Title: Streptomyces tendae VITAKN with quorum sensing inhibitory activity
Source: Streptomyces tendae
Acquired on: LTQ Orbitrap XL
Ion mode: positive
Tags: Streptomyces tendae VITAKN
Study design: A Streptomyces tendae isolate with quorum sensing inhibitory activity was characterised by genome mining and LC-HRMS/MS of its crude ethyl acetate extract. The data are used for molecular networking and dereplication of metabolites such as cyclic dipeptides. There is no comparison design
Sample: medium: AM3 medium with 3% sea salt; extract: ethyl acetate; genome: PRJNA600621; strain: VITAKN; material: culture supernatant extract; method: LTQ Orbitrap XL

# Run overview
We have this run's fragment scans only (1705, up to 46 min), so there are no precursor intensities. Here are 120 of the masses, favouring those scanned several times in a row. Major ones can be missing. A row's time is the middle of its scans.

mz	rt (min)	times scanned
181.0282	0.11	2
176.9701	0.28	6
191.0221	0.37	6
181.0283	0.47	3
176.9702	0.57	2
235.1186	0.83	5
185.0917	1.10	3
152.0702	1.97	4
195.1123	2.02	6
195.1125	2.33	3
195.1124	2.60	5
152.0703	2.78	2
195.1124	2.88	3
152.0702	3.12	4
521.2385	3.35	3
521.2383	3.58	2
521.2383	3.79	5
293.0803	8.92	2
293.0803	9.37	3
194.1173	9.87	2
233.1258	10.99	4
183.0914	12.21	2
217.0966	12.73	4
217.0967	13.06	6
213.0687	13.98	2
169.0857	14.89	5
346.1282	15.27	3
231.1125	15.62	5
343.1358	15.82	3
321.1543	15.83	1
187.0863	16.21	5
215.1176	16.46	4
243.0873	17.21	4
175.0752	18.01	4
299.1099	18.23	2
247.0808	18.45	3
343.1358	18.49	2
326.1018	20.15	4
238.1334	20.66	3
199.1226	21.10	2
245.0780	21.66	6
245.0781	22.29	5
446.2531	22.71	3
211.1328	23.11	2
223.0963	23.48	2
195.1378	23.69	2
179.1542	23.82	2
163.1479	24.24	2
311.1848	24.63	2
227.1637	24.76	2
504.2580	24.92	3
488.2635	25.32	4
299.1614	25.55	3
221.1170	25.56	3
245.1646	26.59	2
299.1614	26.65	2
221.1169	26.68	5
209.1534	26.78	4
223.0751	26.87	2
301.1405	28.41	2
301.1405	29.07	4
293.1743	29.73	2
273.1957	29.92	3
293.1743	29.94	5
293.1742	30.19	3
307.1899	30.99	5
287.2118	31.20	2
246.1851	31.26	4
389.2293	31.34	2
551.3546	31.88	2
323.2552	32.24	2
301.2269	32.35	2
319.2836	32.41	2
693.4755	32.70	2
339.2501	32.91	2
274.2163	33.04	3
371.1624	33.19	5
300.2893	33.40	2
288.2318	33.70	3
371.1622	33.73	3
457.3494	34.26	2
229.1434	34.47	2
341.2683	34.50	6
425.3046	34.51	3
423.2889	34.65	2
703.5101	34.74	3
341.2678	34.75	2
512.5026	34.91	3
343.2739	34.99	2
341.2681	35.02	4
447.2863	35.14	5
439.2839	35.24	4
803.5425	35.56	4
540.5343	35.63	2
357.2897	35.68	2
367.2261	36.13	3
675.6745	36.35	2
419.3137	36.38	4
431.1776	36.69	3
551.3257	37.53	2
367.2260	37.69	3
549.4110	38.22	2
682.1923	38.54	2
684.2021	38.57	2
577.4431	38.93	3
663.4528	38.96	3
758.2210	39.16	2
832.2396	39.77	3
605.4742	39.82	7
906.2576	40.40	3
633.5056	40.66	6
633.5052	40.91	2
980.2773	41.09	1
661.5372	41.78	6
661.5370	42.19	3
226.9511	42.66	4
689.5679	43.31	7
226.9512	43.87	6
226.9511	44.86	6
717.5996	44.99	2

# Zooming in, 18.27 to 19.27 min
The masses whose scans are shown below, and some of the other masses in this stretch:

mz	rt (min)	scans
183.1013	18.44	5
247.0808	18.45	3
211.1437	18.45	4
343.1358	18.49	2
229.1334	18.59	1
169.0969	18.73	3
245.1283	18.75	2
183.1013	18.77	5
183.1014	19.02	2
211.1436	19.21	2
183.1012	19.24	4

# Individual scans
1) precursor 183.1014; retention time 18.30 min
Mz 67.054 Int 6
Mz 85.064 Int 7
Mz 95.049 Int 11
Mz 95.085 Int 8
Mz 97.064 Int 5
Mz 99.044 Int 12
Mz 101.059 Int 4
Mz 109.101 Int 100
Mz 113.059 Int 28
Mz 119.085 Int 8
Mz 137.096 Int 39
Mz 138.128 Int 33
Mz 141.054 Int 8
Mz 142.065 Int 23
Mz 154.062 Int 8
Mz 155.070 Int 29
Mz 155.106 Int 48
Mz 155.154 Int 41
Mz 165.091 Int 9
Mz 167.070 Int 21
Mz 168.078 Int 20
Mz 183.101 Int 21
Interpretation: The ion is C10H15O3+. Confidence 1.00.
Candidates for C10H14O3 [M+H]+, with the chance of each: Camphoric anhydride, CC12CCC(C(=O)OC1=O)C2(C)C: 8% | 3a,7a-dimethyl-4,5,6,7-tetrahydro-2-benzofuran-1,3-dione, CC12CCCCC1(C)C(=O)OC2=O: 3% | other: 89%
Annotated peaks: m/z 67.054 C5H7+ | m/z 85.064 C5H9O+ | m/z 95.049 C6H7O+ | m/z 95.085 C7H11+ | m/z 97.064 C6H9O+ | m/z 99.044 C5H7O2+ | m/z 101.059 C5H9O2+ | m/z 109.101 C8H13+ | m/z 113.059 C6H9O2+ | m/z 119.085 C9H11+ | m/z 137.096 C9H13O+ | m/z 141.054 C7H9O3+ | m/z 155.070 C8H11O3+ | m/z 155.106 C9H15O2+ | m/z 165.091 C10H13O2+ | m/z 167.070 C9H11O3+ | m/z 168.078 C9H12O3+• | m/z 183.101 precursor

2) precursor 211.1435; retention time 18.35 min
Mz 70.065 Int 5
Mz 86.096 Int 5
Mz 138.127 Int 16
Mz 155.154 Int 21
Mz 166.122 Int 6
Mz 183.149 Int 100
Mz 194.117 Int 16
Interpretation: Ion C11H19N2O2+, likely [M+H]+ of C11H18N2O2; structure open. Confidence 0.86.
Annotated peaks: m/z 70.065 C4H8N+ | m/z 86.096 C5H12N+ | m/z 138.127 C9H16N+ | m/z 155.154 C9H19N2+ | m/z 166.122 C10H16NO+ | m/z 183.149 C10H19N2O+ | m/z 194.117 C11H16NO2+

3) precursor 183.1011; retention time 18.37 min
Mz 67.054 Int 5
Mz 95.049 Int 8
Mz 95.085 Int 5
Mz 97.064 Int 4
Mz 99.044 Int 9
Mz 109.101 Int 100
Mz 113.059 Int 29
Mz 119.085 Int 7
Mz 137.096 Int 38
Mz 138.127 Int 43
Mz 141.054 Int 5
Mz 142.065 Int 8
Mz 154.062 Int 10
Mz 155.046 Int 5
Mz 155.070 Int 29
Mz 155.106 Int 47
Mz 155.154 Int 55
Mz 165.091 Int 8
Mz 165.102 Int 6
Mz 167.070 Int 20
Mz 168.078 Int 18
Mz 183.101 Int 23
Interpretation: The ion is C10H15O3+. Confidence 1.00.
Candidates for C10H14O3 [M+H]+, with the chance of each: Camphoric anhydride, CC12CCC(C(=O)OC1=O)C2(C)C: 8% | 3a,7a-dimethyl-4,5,6,7-tetrahydro-2-benzofuran-1,3-dione, CC12CCCCC1(C)C(=O)OC2=O: 3% | other: 89%
Annotated peaks: m/z 67.054 C5H7+ | m/z 95.049 C6H7O+ | m/z 95.085 C7H11+ | m/z 97.064 C6H9O+ | m/z 99.044 C5H7O2+ | m/z 109.101 C8H13+ | m/z 113.059 C6H9O2+ | m/z 119.085 C9H11+ | m/z 137.096 C9H13O+ | m/z 141.054 C7H9O3+ | m/z 155.070 C8H11O3+ | m/z 155.106 C9H15O2+ | m/z 165.091 C10H13O2+ | m/z 167.070 C9H11O3+ | m/z 168.078 C9H12O3+• | m/z 183.101 precursor

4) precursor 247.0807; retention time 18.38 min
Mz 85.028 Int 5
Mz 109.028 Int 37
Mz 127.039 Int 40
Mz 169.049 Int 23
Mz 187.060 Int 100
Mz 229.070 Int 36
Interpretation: The ion is C10H15O7+. Confidence 0.94.
Annotated peaks: m/z 85.028 C4H5O2+ | m/z 109.028 C6H5O2+ | m/z 127.039 C6H7O3+ | m/z 169.049 C8H9O4+ | m/z 187.060 C8H11O5+ | m/z 229.070 C10H13O6+

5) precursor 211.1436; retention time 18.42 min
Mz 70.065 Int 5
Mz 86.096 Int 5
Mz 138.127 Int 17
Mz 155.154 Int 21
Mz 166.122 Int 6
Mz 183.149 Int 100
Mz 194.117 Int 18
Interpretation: Ion C11H19N2O2+, likely [M+H]+ of C11H18N2O2; structure open. Confidence 0.86. Class: Carboxylic acids and derivatives.
Annotated peaks: m/z 70.065 C4H8N+ | m/z 86.096 C5H12N+ | m/z 138.127 C9H16N+ | m/z 155.154 C9H19N2+ | m/z 166.122 C10H16NO+ | m/z 183.149 C10H19N2O+ | m/z 194.117 C11H16NO2+

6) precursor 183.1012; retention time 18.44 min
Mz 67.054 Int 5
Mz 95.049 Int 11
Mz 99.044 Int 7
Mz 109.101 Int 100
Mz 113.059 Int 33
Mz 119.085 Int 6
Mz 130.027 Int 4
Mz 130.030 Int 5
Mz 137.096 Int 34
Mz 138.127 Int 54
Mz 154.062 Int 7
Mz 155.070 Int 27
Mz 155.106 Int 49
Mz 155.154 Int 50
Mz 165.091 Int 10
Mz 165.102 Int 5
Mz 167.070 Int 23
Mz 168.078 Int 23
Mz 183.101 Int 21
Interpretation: The ion is C10H15O3+. Confidence 1.00.
Candidates for C10H14O3 [M+H]+, with the chance of each: Camphoric anhydride, CC12CCC(C(=O)OC1=O)C2(C)C: 8% | 3a,7a-dimethyl-4,5,6,7-tetrahydro-2-benzofuran-1,3-dione, CC12CCCCC1(C)C(=O)OC2=O: 3% | other: 89%
Annotated peaks: m/z 67.054 C5H7+ | m/z 95.049 C6H7O+ | m/z 99.044 C5H7O2+ | m/z 109.101 C8H13+ | m/z 113.059 C6H9O2+ | m/z 119.085 C9H11+ | m/z 137.096 C9H13O+ | m/z 155.070 C8H11O3+ | m/z 155.106 C9H15O2+ | m/z 165.091 C10H13O2+ | m/z 167.070 C9H11O3+ | m/z 168.078 C9H12O3+• | m/z 183.101 precursor

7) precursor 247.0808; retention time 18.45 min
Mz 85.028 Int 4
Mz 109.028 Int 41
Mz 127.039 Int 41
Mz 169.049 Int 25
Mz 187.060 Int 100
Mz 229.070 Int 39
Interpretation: The ion is C10H15O7+. Confidence 0.94.
Annotated peaks: m/z 85.028 C4H5O2+ | m/z 109.028 C6H5O2+ | m/z 127.039 C6H7O3+ | m/z 169.049 C8H9O4+ | m/z 187.060 C8H11O5+ | m/z 229.070 C10H13O6+

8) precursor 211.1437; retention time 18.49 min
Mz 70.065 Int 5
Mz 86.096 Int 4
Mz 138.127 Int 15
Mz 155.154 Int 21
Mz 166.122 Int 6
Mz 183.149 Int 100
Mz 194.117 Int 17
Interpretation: Ion C11H19N2O2+, likely [M+H]+ of C11H18N2O2; structure open. Confidence 0.86.
Annotated peaks: m/z 70.065 C4H8N+ | m/z 86.096 C5H12N+ | m/z 138.127 C9H16N+ | m/z 155.154 C9H19N2+ | m/z 166.122 C10H16NO+ | m/z 183.149 C10H19N2O+ | m/z 194.117 C11H16NO2+

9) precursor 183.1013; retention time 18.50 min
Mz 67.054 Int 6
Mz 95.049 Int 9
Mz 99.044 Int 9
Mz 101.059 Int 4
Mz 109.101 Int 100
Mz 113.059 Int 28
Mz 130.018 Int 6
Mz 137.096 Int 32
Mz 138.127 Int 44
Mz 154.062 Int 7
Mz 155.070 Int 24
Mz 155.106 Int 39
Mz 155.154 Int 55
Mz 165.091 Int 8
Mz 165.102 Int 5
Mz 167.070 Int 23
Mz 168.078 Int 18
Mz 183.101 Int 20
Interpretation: The ion is C10H15O3+. Confidence 1.00.
Candidates for C10H14O3 [M+H]+, with the chance of each: Camphoric anhydride, CC12CCC(C(=O)OC1=O)C2(C)C: 8% | 3a,7a-dimethyl-4,5,6,7-tetrahydro-2-benzofuran-1,3-dione, CC12CCCCC1(C)C(=O)OC2=O: 3% | other: 89%
Annotated peaks: m/z 67.054 C5H7+ | m/z 95.049 C6H7O+ | m/z 99.044 C5H7O2+ | m/z 101.059 C5H9O2+ | m/z 109.101 C8H13+ | m/z 113.059 C6H9O2+ | m/z 137.096 C9H13O+ | m/z 155.070 C8H11O3+ | m/z 155.106 C9H15O2+ | m/z 165.091 C10H13O2+ | m/z 167.070 C9H11O3+ | m/z 168.078 C9H12O3+• | m/z 183.101 precursor

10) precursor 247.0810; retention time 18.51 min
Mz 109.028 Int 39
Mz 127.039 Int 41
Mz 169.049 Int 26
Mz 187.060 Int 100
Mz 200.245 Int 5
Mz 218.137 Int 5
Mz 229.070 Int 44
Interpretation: The ion is C10H15O7+. Confidence 0.94.
Annotated peaks: m/z 109.028 C6H5O2+ | m/z 127.039 C6H7O3+ | m/z 169.049 C8H9O4+ | m/z 187.060 C8H11O5+ | m/z 229.070 C10H13O6+

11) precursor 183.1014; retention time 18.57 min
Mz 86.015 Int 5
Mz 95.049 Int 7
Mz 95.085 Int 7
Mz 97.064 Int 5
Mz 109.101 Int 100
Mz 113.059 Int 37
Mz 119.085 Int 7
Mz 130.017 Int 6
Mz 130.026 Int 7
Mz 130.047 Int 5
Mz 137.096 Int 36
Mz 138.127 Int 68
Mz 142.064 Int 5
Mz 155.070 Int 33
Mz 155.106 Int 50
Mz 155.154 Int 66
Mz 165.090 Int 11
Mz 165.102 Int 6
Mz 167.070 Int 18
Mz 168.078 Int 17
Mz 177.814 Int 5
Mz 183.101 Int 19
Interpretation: The ion is C10H15O3+. Confidence 1.00.
Candidates for C10H14O3 [M+H]+, with the chance of each: Camphoric anhydride, CC12CCC(C(=O)OC1=O)C2(C)C: 8% | 3a,7a-dimethyl-4,5,6,7-tetrahydro-2-benzofuran-1,3-dione, CC12CCCCC1(C)C(=O)OC2=O: 3% | other: 89%
Annotated peaks: m/z 95.049 C6H7O+ | m/z 95.085 C7H11+ | m/z 97.064 C6H9O+ | m/z 109.101 C8H13+ | m/z 113.059 C6H9O2+ | m/z 119.085 C9H11+ | m/z 137.096 C9H13O+ | m/z 155.070 C8H11O3+ | m/z 155.106 C9H15O2+ | m/z 165.090 C10H13O2+ | m/z 167.070 C9H11O3+ | m/z 168.078 C9H12O3+• | m/z 183.101 precursor

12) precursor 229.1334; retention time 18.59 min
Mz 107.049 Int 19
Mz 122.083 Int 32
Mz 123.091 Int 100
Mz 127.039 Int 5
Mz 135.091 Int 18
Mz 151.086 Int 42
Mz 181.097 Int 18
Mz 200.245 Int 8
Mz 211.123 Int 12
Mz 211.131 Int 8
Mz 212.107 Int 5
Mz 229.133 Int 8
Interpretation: Ion C14H17N2O+, likely [M+H]+ of C14H16N2O; structure open. Confidence 0.92.
Annotated peaks: m/z 107.049 C7H7O+ | m/z 122.083 C7H10N2+• | m/z 123.091 C7H11N2+ | m/z 135.091 C8H11N2+ | m/z 151.086 C8H11N2O+ | m/z 211.123 C14H15N2+ | m/z 212.107 C14H14NO+ | m/z 229.133 precursor

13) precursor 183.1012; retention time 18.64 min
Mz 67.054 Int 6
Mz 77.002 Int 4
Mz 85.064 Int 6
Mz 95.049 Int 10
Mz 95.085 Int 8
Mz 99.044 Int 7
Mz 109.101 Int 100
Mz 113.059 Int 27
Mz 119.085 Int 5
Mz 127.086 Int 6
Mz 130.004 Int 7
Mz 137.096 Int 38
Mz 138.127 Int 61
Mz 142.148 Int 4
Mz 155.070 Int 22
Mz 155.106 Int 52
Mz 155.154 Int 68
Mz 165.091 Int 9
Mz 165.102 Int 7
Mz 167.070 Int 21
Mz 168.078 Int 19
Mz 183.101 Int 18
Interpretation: The ion is C10H15O3+. Confidence 1.00.
Candidates for C10H14O3 [M+H]+, with the chance of each: Camphoric anhydride, CC12CCC(C(=O)OC1=O)C2(C)C: 8% | 3a,7a-dimethyl-4,5,6,7-tetrahydro-2-benzofuran-1,3-dione, CC12CCCCC1(C)C(=O)OC2=O: 3% | other: 89%
Annotated peaks: m/z 67.054 C5H7+ | m/z 85.064 C5H9O+ | m/z 95.049 C6H7O+ | m/z 95.085 C7H11+ | m/z 99.044 C5H7O2+ | m/z 109.101 C8H13+ | m/z 113.059 C6H9O2+ | m/z 119.085 C9H11+ | m/z 137.096 C9H13O+ | m/z 155.070 C8H11O3+ | m/z 155.106 C9H15O2+ | m/z 165.091 C10H13O2+ | m/z 167.070 C9H11O3+ | m/z 168.078 C9H12O3+• | m/z 183.101 precursor

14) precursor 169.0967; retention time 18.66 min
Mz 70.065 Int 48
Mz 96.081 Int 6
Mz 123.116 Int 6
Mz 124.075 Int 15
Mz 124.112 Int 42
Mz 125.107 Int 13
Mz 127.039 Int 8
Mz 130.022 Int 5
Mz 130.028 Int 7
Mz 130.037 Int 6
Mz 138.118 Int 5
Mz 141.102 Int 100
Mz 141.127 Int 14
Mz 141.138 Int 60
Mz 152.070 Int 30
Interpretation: Ion C8H13N2O2+, likely [M+H]+ of C8H12N2O2; structure open. Confidence 0.74.
Candidates for C8H12N2O2 [M+H]+, with the chance of each: Cyclo(-Ala-Pro), CC1N=C(O)C2CCCN2C1=O: 32% | other: 68%
Annotated peaks: m/z 70.065 C4H8N+ | m/z 96.081 C6H10N+ | m/z 124.075 C7H10NO+ | m/z 125.107 C7H13N2+ | m/z 141.102 C7H13N2O+ | m/z 152.070 C8H10NO2+

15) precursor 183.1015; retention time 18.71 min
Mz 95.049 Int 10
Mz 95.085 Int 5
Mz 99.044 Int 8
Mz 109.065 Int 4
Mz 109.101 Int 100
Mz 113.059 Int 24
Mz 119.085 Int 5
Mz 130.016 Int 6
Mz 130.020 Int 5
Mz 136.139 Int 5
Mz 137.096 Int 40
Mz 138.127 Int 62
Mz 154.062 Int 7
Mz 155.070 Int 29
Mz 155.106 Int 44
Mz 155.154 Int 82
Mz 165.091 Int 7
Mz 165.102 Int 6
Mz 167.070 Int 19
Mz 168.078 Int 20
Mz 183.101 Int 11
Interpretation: The ion is C10H15O3+. Confidence 1.00.
Candidates for C10H14O3 [M+H]+, with the chance of each: Camphoric anhydride, CC12CCC(C(=O)OC1=O)C2(C)C: 9% | 3a,7a-dimethyl-4,5,6,7-tetrahydro-2-benzofuran-1,3-dione, CC12CCCCC1(C)C(=O)OC2=O: 3% | other: 88%
Annotated peaks: m/z 95.049 C6H7O+ | m/z 95.085 C7H11+ | m/z 99.044 C5H7O2+ | m/z 109.065 C7H9O+ | m/z 109.101 C8H13+ | m/z 113.059 C6H9O2+ | m/z 119.085 C9H11+ | m/z 137.096 C9H13O+ | m/z 155.070 C8H11O3+ | m/z 155.106 C9H15O2+ | m/z 165.091 C10H13O2+ | m/z 167.070 C9H11O3+ | m/z 168.078 C9H12O3+• | m/z 183.101 precursor

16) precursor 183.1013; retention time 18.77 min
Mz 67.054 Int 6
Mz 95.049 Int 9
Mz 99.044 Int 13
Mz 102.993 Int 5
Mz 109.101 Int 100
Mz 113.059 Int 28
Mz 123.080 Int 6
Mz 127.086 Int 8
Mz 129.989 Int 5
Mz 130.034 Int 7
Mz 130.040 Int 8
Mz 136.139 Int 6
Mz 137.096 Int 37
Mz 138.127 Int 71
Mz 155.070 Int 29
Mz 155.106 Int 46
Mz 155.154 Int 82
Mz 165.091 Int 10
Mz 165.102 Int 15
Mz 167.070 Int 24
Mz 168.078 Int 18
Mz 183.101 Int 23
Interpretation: The ion is C10H15O3+. Confidence 1.00.
Candidates for C10H14O3 [M+H]+, with the chance of each: Camphoric anhydride, CC12CCC(C(=O)OC1=O)C2(C)C: 8% | 3a,7a-dimethyl-4,5,6,7-tetrahydro-2-benzofuran-1,3-dione, CC12CCCCC1(C)C(=O)OC2=O: 3% | other: 89%
Annotated peaks: m/z 67.054 C5H7+ | m/z 95.049 C6H7O+ | m/z 99.044 C5H7O2+ | m/z 109.101 C8H13+ | m/z 113.059 C6H9O2+ | m/z 123.080 C8H11O+ | m/z 137.096 C9H13O+ | m/z 155.070 C8H11O3+ | m/z 155.106 C9H15O2+ | m/z 165.091 C10H13O2+ | m/z 167.070 C9H11O3+ | m/z 168.078 C9H12O3+• | m/z 183.101 precursor

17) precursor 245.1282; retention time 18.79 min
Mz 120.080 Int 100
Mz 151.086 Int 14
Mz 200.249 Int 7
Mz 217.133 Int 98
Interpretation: Tentatively cyclo(L-Phe-D-Pro), O=C1NC(Cc2ccccc2)C(=O)N2CCCC12 or a related isomer (C14H16N2O2, [M+H]+). Confidence 0.65.
Candidates for C14H16N2O2 [M+H]+, with the chance of each: cyclo(L-Phe-D-Pro), O=C1NC(Cc2ccccc2)C(=O)N2CCCC12: 47% | other: 53%
Annotated peaks: m/z 120.080 C8H10N+ | m/z 151.086 C8H11N2O+ | m/z 217.133 C13H17N2O+

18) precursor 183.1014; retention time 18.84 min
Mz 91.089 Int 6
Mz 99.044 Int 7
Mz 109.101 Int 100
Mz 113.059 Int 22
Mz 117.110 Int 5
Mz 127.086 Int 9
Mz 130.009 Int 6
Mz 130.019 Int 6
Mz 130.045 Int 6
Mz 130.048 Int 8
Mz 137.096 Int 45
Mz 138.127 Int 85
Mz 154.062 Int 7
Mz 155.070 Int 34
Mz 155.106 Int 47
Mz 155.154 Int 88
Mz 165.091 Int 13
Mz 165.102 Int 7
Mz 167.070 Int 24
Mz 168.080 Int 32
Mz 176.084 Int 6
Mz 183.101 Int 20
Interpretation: The ion is C10H15O3+. Confidence 1.00.
Candidates for C10H14O3 [M+H]+, with the chance of each: Camphoric anhydride, CC12CCC(C(=O)OC1=O)C2(C)C: 8% | 3a,7a-dimethyl-4,5,6,7-tetrahydro-2-benzofuran-1,3-dione, CC12CCCCC1(C)C(=O)OC2=O: 3% | other: 89%
Annotated peaks: m/z 99.044 C5H7O2+ | m/z 109.101 C8H13+ | m/z 113.059 C6H9O2+ | m/z 137.096 C9H13O+ | m/z 155.070 C8H11O3+ | m/z 155.106 C9H15O2+ | m/z 165.091 C10H13O2+ | m/z 167.070 C9H11O3+ | m/z 183.101 precursor

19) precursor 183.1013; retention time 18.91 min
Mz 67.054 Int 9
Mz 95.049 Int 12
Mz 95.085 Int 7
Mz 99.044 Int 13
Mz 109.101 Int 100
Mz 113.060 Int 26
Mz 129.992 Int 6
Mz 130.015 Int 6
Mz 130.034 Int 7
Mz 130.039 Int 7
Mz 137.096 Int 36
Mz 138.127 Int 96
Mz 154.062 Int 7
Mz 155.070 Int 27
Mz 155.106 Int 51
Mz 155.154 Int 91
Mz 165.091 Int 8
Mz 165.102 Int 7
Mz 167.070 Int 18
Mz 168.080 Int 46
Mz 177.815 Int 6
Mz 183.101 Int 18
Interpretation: The ion is C10H15O3+. Confidence 1.00.
Candidates for C10H14O3 [M+H]+, with the chance of each: Camphoric anhydride, CC12CCC(C(=O)OC1=O)C2(C)C: 8% | 3a,7a-dimethyl-4,5,6,7-tetrahydro-2-benzofuran-1,3-dione, CC12CCCCC1(C)C(=O)OC2=O: 3% | other: 89%
Annotated peaks: m/z 67.054 C5H7+ | m/z 95.049 C6H7O+ | m/z 95.085 C7H11+ | m/z 99.044 C5H7O2+ | m/z 109.101 C8H13+ | m/z 113.060 C6H9O2+ | m/z 137.096 C9H13O+ | m/z 155.070 C8H11O3+ | m/z 155.106 C9H15O2+ | m/z 165.091 C10H13O2+ | m/z 167.070 C9H11O3+ | m/z 183.101 precursor

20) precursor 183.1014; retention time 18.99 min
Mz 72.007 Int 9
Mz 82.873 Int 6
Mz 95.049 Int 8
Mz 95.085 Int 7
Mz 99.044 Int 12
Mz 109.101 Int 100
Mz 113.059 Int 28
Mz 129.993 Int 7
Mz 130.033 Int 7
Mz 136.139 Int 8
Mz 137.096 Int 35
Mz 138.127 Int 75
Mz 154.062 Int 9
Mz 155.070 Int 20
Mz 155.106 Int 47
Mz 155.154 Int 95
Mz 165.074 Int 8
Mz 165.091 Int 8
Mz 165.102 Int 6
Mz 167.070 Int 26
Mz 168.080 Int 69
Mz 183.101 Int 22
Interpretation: The ion is C10H15O3+. Confidence 1.00.
Candidates for C10H14O3 [M+H]+, with the chance of each: Camphoric anhydride, CC12CCC(C(=O)OC1=O)C2(C)C: 8% | 3a,7a-dimethyl-4,5,6,7-tetrahydro-2-benzofuran-1,3-dione, CC12CCCCC1(C)C(=O)OC2=O: 3% | other: 89%
Annotated peaks: m/z 95.049 C6H7O+ | m/z 95.085 C7H11+ | m/z 99.044 C5H7O2+ | m/z 109.101 C8H13+ | m/z 113.059 C6H9O2+ | m/z 137.096 C9H13O+ | m/z 155.070 C8H11O3+ | m/z 155.106 C9H15O2+ | m/z 165.091 C10H13O2+ | m/z 167.070 C9H11O3+ | m/z 183.101 precursor

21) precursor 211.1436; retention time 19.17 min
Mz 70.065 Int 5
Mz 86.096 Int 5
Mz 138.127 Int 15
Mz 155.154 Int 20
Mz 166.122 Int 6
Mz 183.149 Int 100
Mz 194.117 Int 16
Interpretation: Ion C11H19N2O2+, likely [M+H]+ of C11H18N2O2; structure open. Confidence 0.86.
Annotated peaks: m/z 70.065 C4H8N+ | m/z 86.096 C5H12N+ | m/z 138.127 C9H16N+ | m/z 155.154 C9H19N2+ | m/z 166.122 C10H16NO+ | m/z 183.149 C10H19N2O+ | m/z 194.117 C11H16NO2+

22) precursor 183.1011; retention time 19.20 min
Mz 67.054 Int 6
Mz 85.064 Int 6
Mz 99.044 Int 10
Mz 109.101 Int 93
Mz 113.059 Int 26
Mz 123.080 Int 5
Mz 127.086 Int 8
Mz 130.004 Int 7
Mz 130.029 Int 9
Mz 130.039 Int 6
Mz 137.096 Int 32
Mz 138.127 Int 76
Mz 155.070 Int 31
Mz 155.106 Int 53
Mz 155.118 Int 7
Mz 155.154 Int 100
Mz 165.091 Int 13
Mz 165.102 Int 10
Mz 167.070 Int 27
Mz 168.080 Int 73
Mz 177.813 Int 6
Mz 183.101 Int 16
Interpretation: The ion is C10H15O3+. Confidence 1.00.
Candidates for C10H14O3 [M+H]+, with the chance of each: Camphoric anhydride, CC12CCC(C(=O)OC1=O)C2(C)C: 8% | 3a,7a-dimethyl-4,5,6,7-tetrahydro-2-benzofuran-1,3-dione, CC12CCCCC1(C)C(=O)OC2=O: 3% | other: 89%
Annotated peaks: m/z 67.054 C5H7+ | m/z 85.064 C5H9O+ | m/z 99.044 C5H7O2+ | m/z 109.101 C8H13+ | m/z 113.059 C6H9O2+ | m/z 123.080 C8H11O+ | m/z 137.096 C9H13O+ | m/z 155.070 C8H11O3+ | m/z 155.106 C9H15O2+ | m/z 165.091 C10H13O2+ | m/z 167.070 C9H11O3+ | m/z 183.101 precursor

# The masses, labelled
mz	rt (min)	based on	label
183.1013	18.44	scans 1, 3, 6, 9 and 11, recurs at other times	C10H15O3+ (perhaps background, or a peak's tail)
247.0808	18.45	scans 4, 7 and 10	C10H15O7+
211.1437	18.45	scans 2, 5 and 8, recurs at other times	probably C11H18N2O2 [M+H]+ (perhaps background, or a peak's tail)
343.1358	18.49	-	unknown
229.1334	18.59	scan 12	probably C14H16N2O [M+H]+
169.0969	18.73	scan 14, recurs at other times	probably C8H12N2O2 [M+H]+ (perhaps background, or a peak's tail)
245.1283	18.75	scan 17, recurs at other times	tentatively cyclo(L-Phe-D-Pro) or an isomer, C14H16N2O2 [M+H]+ (perhaps background, or a peak's tail)
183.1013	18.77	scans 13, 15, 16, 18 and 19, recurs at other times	C10H15O3+ (perhaps background, or a peak's tail)
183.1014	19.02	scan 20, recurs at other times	C10H15O3+ (perhaps background, or a peak's tail)
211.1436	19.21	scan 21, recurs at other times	probably C11H18N2O2 [M+H]+ (perhaps background, or a peak's tail)
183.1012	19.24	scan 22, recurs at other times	C10H15O3+ (perhaps background, or a peak's tail)